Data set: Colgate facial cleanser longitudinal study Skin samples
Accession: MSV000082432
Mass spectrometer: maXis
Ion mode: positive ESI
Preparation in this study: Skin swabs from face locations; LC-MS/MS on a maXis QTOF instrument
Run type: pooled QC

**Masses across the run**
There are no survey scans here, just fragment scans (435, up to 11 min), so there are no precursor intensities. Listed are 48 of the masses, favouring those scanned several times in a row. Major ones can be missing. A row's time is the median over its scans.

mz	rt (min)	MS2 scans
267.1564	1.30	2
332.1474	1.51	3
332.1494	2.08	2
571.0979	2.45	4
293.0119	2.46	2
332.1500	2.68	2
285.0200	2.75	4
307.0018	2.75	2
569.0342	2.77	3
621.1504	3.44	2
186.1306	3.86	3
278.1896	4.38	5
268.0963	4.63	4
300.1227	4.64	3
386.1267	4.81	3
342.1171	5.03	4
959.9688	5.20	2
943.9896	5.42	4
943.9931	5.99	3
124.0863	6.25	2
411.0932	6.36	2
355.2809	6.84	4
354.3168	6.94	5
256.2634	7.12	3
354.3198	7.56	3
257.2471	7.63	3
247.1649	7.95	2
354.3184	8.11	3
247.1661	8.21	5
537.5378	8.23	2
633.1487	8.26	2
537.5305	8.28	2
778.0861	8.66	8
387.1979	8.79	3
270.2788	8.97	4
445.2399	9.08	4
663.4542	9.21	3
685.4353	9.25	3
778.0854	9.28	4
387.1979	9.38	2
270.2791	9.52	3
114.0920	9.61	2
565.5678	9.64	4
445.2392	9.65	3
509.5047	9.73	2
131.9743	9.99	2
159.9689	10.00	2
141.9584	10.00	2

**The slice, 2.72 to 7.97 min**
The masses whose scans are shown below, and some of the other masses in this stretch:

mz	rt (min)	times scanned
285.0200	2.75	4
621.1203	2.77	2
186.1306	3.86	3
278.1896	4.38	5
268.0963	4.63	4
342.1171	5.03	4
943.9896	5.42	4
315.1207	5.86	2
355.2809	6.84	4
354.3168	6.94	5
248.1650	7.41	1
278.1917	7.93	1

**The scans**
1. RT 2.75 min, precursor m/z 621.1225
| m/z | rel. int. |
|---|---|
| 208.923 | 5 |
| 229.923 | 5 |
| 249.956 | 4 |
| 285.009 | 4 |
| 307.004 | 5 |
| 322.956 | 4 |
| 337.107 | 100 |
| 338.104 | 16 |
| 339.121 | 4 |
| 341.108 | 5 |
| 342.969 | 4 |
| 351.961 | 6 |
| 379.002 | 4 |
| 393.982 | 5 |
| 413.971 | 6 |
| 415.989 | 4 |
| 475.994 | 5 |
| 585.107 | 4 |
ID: Best ion formula, uncertain: C25H29N6O7S3+.

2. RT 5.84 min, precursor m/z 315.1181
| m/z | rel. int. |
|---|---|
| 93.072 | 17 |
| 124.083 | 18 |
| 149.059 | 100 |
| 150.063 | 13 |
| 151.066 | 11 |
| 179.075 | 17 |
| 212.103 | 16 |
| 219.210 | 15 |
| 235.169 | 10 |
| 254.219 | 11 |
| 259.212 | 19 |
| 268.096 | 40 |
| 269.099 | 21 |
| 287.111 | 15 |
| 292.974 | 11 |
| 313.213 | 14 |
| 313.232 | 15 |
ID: Candidate ion formulas, none certain: C13H19N2O7+ 0.08.

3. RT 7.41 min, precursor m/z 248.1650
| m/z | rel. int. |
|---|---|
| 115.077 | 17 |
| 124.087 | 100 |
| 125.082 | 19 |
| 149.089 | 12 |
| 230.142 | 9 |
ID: Candidate ion formulas, none certain: C15H22NO2+ 0.41.

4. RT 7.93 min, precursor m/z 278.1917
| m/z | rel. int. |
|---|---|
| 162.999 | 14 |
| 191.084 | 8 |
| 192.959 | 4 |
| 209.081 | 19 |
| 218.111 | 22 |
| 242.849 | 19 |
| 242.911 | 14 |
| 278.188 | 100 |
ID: Best ion formula, uncertain: C20H24N+. A better scan would help confirm this.

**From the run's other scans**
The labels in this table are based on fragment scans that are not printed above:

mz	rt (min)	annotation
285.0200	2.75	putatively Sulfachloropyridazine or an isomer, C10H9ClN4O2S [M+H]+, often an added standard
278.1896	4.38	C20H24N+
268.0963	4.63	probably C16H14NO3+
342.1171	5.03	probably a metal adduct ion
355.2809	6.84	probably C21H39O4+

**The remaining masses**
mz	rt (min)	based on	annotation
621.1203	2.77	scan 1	tentatively C25H29N6O7S3+
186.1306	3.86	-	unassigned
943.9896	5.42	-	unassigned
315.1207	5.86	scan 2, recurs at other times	unassigned (perhaps background, or a peak's tail)
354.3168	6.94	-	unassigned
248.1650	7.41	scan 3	unassigned
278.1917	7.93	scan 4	tentatively C20H24N+